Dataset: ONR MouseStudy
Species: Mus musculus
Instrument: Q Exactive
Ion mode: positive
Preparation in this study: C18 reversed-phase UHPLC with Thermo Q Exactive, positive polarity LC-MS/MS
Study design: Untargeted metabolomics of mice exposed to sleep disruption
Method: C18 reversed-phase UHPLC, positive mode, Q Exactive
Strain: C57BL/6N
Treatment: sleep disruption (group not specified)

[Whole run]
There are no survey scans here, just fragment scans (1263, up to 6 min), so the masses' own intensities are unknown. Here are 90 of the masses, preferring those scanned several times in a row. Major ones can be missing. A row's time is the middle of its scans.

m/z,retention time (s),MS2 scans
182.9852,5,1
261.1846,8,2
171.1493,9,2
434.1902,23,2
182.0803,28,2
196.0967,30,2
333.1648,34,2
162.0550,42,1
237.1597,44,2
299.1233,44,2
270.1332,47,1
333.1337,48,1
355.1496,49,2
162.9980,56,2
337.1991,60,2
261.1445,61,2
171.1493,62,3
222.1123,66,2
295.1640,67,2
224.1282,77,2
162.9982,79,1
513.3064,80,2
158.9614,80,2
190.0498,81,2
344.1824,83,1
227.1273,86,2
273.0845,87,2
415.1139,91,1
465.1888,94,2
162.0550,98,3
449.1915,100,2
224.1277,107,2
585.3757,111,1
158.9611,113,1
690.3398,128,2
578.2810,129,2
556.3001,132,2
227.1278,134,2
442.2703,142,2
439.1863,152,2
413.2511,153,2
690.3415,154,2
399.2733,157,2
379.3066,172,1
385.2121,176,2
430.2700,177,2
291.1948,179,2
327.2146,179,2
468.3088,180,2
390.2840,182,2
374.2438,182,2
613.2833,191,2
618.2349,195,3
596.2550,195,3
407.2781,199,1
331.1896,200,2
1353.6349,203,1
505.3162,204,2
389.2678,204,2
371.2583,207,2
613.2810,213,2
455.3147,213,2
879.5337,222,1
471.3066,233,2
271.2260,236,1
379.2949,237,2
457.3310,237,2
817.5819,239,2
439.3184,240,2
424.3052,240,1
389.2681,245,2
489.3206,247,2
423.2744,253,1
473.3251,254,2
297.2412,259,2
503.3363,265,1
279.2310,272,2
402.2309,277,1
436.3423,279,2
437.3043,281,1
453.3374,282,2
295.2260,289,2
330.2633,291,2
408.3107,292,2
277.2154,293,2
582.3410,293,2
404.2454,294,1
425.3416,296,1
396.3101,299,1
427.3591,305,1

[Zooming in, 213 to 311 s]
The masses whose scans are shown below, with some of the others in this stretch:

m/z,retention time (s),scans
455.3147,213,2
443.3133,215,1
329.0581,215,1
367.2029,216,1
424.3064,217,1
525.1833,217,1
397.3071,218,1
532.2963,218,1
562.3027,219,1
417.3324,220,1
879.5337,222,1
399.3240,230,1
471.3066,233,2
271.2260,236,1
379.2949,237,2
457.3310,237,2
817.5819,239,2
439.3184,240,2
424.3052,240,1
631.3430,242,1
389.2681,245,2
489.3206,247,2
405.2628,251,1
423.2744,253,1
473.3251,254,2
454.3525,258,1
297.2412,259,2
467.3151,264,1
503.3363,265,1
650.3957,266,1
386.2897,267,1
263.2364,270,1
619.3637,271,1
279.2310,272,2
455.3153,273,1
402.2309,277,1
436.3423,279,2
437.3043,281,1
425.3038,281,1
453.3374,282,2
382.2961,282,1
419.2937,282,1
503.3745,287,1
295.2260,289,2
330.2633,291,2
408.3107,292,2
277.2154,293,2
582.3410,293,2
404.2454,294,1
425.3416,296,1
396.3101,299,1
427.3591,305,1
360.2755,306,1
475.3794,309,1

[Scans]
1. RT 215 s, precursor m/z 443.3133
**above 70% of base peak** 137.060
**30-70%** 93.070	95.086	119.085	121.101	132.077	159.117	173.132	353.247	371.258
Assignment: Fragments with one fitting formula: 173.132 C13H17+, 159.117 C12H15+, 121.101 C9H13+, 119.085 C9H11+, 95.086 C7H11+, 93.070 C7H9+. Formula: undetermined. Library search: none.

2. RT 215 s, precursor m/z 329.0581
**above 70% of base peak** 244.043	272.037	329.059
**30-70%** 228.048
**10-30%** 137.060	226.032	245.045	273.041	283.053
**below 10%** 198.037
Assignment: C16H13N2O4S+; most likely C16H12N2O4S as [M+H]+. No structure assigned. Class: Carboxylic acids and derivatives.
Annotated peaks:
- 329.059: precursor
- 283.053: C15H11N2O2S+
- 272.037: C14H10NO3S+
- 244.043: C13H10NO2S+
- 228.048: C13H10NOS+
- 226.032: C13H8NOS+
- 198.037: C12H8NS+
- 137.060: C8H9O2+

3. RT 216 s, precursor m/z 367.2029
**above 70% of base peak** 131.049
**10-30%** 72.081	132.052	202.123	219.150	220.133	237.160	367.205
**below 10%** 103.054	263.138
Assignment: C22H27N2O3+; most likely C22H26N2O3 as [M+H]+. No structure assigned.
Chance of each structure for C22H26N2O3 [M+H]+:
- O=C(C=Cc1ccccc1)NCCCCNC(=O)CCc1ccc(O)cc1 (in silico), p=0.13
- O=C(C=Cc1ccccc1)NCCCCNC(=O)C(O)Cc1ccccc1 (in silico), p=0.05
- other, p=0.82
Annotated peaks:
- 367.205: precursor
- 263.138: C14H19N2O3+
- 237.160: C13H21N2O2+
- 220.133: C13H18NO2+
- 219.150: C13H19N2O+
- 202.123: C13H16NO+
- 131.049: C9H7O+
- 103.054: C8H7+
- 72.081: C4H10N+

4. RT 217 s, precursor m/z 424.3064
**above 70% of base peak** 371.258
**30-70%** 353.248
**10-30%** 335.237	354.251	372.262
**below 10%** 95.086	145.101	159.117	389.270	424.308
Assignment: Likely 3-Dehydrocholic acid, CC(CCC(=O)O)C1CCC2C3C(O)CC4CC(=O)CCC4(C)C3CC(O)C12C or a close isomer (C24H38O5, [M+NH4]+). Class: Steroids and steroid derivatives.
Chance of each structure for C24H38O5 [M+NH4]+:
- 3-Dehydrocholic acid, CC(CCC(=O)O)C1CCC2C3C(O)CC4CC(=O)CCC4(C)C3CC(O)C12C, p=0.39
- other, p=0.61
Annotated peaks:
- 424.308: precursor
- 389.270: C24H37O4+
- 371.258: C24H35O3+
- 353.248: C24H33O2+
- 335.237: C24H31O+
- 159.117: C12H15+
- 145.101: C11H13+
- 95.086: C7H11+

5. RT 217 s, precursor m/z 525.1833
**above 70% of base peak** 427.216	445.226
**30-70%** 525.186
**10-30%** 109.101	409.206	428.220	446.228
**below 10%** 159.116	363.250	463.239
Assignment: Neutral losses: SO3 to 445.226. Fragments with one fitting formula: 159.116 C12H15+, 109.101 C8H13+. Formula: undetermined. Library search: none.

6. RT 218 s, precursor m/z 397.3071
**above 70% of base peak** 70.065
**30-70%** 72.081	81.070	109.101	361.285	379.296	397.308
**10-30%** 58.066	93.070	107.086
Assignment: Neutral losses: H2O to 379.296, 2 H2O to 361.285. Candidate ion formulas, none certain: C22H41N2O4+, score 0.88. The first would be C22H40N2O4 as [M+H]+. If C22H41N2O4+: fragment formulas: 379.296 C22H39N2O3+, 361.285 C22H37N2O2+, 109.101 C8H13+, 107.086 C8H11+, 93.070 C7H9+, 81.070 C6H9+, 72.081 C4H10N+, 70.065 C4H8N+, 58.066 C3H8N+. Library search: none.

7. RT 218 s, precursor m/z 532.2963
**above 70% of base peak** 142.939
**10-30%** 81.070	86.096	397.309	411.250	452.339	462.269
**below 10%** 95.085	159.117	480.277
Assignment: Neutral losses: SO3 to 452.339. Fragments with one fitting formula: 159.117 C12H15+, 95.085 C7H11+, 86.096 C5H12N+, 81.070 C6H9+. Formula: undetermined. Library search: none.

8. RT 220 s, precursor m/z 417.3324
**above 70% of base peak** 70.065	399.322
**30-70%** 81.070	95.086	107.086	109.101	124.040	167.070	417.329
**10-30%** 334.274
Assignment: Formula C22H44N2O5 ([M+H]+), rings plus double bonds: 2. No structure assigned.
Annotated peaks:
- 417.329: precursor
- 399.322: C22H43N2O4+
- 334.274: C21H36NO2+
- 167.070: C9H11O3+
- 124.040: C6H6NO2+
- 109.101: C8H13+
- 107.086: C8H11+
- 95.086: C7H11+
- 81.070: C6H9+
- 70.065: C4H8N+

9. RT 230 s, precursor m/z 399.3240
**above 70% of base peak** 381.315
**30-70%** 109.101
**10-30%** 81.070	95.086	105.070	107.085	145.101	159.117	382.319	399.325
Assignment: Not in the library, but it fragments like a known compound (CC(C)CCCC(C)C1CCC2C3CC4OC45CC(O)CCC5(C)C3CCC12C) offset by -4.0313 = -H4. Formula C27H42O2, [M+H]+. Suggests four fewer hydrogens (two more double bonds or rings). The scaffold is a hypothesis.
Annotated peaks:
- 399.325: precursor
- 381.315: C27H41O+
- 159.117: C12H15+
- 145.101: C11H13+
- 109.101: C8H13+
- 107.085: C8H11+
- 105.070: C8H9+
- 95.086: C7H11+
- 81.070: C6H9+

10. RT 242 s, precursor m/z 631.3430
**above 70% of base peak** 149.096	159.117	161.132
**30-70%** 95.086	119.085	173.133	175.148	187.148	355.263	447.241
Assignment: Tentative composition C35H51O10+.
Annotated peaks:
- 355.263: C24H35O2+
- 187.148: C14H19+
- 175.148: C13H19+
- 173.133: C13H17+
- 161.132: C12H17+
- 159.117: C12H15+
- 149.096: C10H13O+
- 119.085: C9H11+
- 95.086: C7H11+

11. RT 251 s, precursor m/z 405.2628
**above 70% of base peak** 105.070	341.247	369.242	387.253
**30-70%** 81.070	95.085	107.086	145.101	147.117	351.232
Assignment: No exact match. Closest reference: cholic acid, CC(CCC(=O)O)C1CCC2C3C(O)CC4CC(O)CCC4(C)C3CC(O)C12C ([M+H-H2O]+ 391.2843), shifted by +13.9793 (+O -H2). That gives C24H37O5+. The link is tentative.
Annotated peaks:
- 387.253: C24H35O4+
- 369.242: C24H33O3+
- 351.232: C24H31O2+
- 147.117: C11H15+
- 145.101: C11H13+
- 107.086: C8H11+
- 105.070: C8H9+
- 95.085: C7H11+
- 81.070: C6H9+

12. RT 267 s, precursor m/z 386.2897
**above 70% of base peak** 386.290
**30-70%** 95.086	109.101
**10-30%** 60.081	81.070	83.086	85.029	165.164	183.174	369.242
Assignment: Ion formula C21H40NO5+; adduct and structure open.
Annotated peaks:
- 386.290: precursor
- 183.174: C12H23O+
- 165.164: C12H21+
- 109.101: C8H13+
- 95.086: C7H11+
- 85.029: C4H5O2+
- 83.086: C6H11+
- 81.070: C6H9+
- 60.081: C3H10N+

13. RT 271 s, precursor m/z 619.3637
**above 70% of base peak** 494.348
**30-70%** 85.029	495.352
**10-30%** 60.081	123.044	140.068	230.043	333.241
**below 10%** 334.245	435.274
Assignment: Fragments with one fitting formula: 85.029 C4H5O2+, 60.081 C3H10N+. Formula: undetermined. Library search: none.

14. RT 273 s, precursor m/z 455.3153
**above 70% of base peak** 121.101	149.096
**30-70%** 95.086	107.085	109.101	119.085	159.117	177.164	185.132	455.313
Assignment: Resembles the [M+H]+ spectrum of Enoxolone (CC1(C(=O)O)CCC2(C)CCC3(C)C(=C2C1)CC(=O)C1C2(C)CCC(O)C(C)(C)C2CCC13C, m/z 471.3469); the precursor differs by -CH4. That gives C29H42O4 ([M+H]+). The scaffold is a hypothesis.
Annotated peaks:
- 455.313: precursor
- 177.164: C13H21+
- 159.117: C12H15+
- 149.096: C10H13O+
- 121.101: C9H13+
- 119.085: C9H11+
- 109.101: C8H13+
- 107.085: C8H11+
- 95.086: C7H11+

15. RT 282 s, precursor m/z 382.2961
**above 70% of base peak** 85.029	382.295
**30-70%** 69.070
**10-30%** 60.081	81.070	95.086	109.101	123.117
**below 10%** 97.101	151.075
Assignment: Ion formula C22H40NO4+; adduct and structure open.
Annotated peaks:
- 382.295: precursor
- 151.075: C9H11O2+
- 123.117: C9H15+
- 109.101: C8H13+
- 97.101: C7H13+
- 95.086: C7H11+
- 85.029: C4H5O2+
- 81.070: C6H9+
- 69.070: C5H9+
- 60.081: C3H10N+

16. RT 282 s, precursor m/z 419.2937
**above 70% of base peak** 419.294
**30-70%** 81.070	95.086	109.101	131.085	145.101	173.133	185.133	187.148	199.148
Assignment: Ion formula C29H39O2+; adduct and structure open.
Annotated peaks:
- 419.294: precursor
- 199.148: C15H19+
- 187.148: C14H19+
- 185.133: C14H17+
- 173.133: C13H17+
- 145.101: C11H13+
- 131.085: C10H11+
- 109.101: C8H13+
- 95.086: C7H11+
- 81.070: C6H9+

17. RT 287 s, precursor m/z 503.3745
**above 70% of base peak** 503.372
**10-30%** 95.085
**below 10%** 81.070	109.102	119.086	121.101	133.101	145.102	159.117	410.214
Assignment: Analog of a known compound (CC(C(O)C=CC(C)(C)O)C1CCC2(C)C3C(=O)C=C4C(CCC(O)C4(C)C)C3(C)CCC12C); mass difference +30.0106, +CH2O. So [M+H]+ of C31H50O5. The link is tentative.
Annotated peaks:
- 503.372: precursor
- 159.117: C12H15+
- 145.102: C11H13+
- 133.101: C10H13+
- 121.101: C9H13+
- 119.086: C9H11+
- 109.102: C8H13+
- 95.085: C7H11+
- 81.070: C6H9+

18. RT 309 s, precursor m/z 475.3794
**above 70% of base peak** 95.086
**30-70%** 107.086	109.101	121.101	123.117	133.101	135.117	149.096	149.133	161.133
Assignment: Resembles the [M+H]+ spectrum of 22-Hydoxy-2-hopen-1-one (CC(C)(O)C1CCC2(C)C1CCC1(C)C2CCC2C3(C)C(=O)C=CC(C)(C)C3CCC21C, m/z 441.3727); the precursor differs by +H2O2. So [M+H]+ of C30H50O4. Most simply two hydroxyls across a double bond, position undetermined. Treat the relationship as a lead only.
Annotated peaks:
- 161.133: C12H17+
- 149.133: C11H17+
- 149.096: C10H13O+
- 135.117: C10H15+
- 133.101: C10H13+
- 123.117: C9H15+
- 121.101: C9H13+
- 109.101: C8H13+
- 107.086: C8H11+
- 95.086: C7H11+

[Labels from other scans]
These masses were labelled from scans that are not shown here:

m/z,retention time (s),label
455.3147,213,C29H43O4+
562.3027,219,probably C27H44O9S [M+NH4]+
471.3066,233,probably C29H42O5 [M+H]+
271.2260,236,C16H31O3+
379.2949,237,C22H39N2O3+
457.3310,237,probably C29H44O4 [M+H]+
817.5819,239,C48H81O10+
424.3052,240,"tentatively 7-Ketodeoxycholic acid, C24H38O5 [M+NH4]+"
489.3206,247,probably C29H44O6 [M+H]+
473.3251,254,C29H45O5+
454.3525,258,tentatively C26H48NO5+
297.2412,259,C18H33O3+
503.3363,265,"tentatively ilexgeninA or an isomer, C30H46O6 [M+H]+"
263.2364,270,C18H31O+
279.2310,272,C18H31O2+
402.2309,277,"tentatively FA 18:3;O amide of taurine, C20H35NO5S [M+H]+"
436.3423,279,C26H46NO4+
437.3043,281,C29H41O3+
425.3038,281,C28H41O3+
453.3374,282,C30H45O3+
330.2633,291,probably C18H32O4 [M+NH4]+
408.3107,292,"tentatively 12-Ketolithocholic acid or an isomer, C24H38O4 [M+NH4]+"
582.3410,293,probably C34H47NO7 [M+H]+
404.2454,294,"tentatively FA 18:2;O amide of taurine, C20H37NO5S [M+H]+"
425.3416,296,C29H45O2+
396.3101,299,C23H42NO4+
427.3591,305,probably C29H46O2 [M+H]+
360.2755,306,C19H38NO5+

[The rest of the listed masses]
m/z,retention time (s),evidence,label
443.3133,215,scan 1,unknown
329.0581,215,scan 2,probably C16H12N2O4S [M+H]+
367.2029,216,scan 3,probably C22H26N2O3 [M+H]+
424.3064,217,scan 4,"likely 3-Dehydrocholic acid or an isomer, C24H38O5 [M+NH4]+"
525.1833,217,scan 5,unknown
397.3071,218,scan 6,unknown
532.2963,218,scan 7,unknown
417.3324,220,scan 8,probably C22H44N2O5 [M+H]+
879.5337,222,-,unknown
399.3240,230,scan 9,probably C27H42O2 [M+H]+
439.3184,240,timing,probably [M+H-H2O]+ of the molecule that gives 457.3310 (C29H44O4)
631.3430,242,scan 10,tentatively C35H51O10+
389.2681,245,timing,probably [M+H-H2O]+ of the molecule that gives 424.3052 (tentatively 7-Ketodeoxycholic acid)
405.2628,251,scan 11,C24H37O5+
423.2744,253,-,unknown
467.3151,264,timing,probably [M+H-2H2O]+ of the molecule that gives 503.3363 (tentatively ilexgeninA or an isomer)
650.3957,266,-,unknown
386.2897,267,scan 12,C21H40NO5+
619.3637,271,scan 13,unknown
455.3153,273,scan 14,probably C29H42O4 [M+H]+
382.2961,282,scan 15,C22H40NO4+
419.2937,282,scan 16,C29H39O2+
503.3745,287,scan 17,probably C31H50O5 [M+H]+
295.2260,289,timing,probably [M+H-H2O]+ of the molecule that gives 330.2633 (C18H32O4)
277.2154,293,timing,probably [M+H-2H2O]+ of the molecule that gives 330.2633 (C18H32O4)
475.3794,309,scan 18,probably C30H50O4 [M+H]+

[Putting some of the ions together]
- At 237 s, 2 masses probably come from one molecule, C29H44O4: 457.3310 [M+H]+ and 439.3184 [M+H-H2O]+.
- At 240 s, 2 masses probably come from one molecule, tentatively 7-Ketodeoxycholic acid (C24H38O5): 424.3052 [M+NH4]+ and 389.2681 [M+H-H2O]+.
- At 265 s, 2 masses probably come from one molecule, tentatively ilexgeninA or an isomer (C30H46O6): 503.3363 [M+H]+ and 467.3151 [M+H-2H2O]+.
- At 291 s, 3 masses probably come from one molecule, C18H32O4: 330.2633 [M+NH4]+, 295.2260 [M+H-H2O]+ and 277.2154 [M+H-2H2O]+.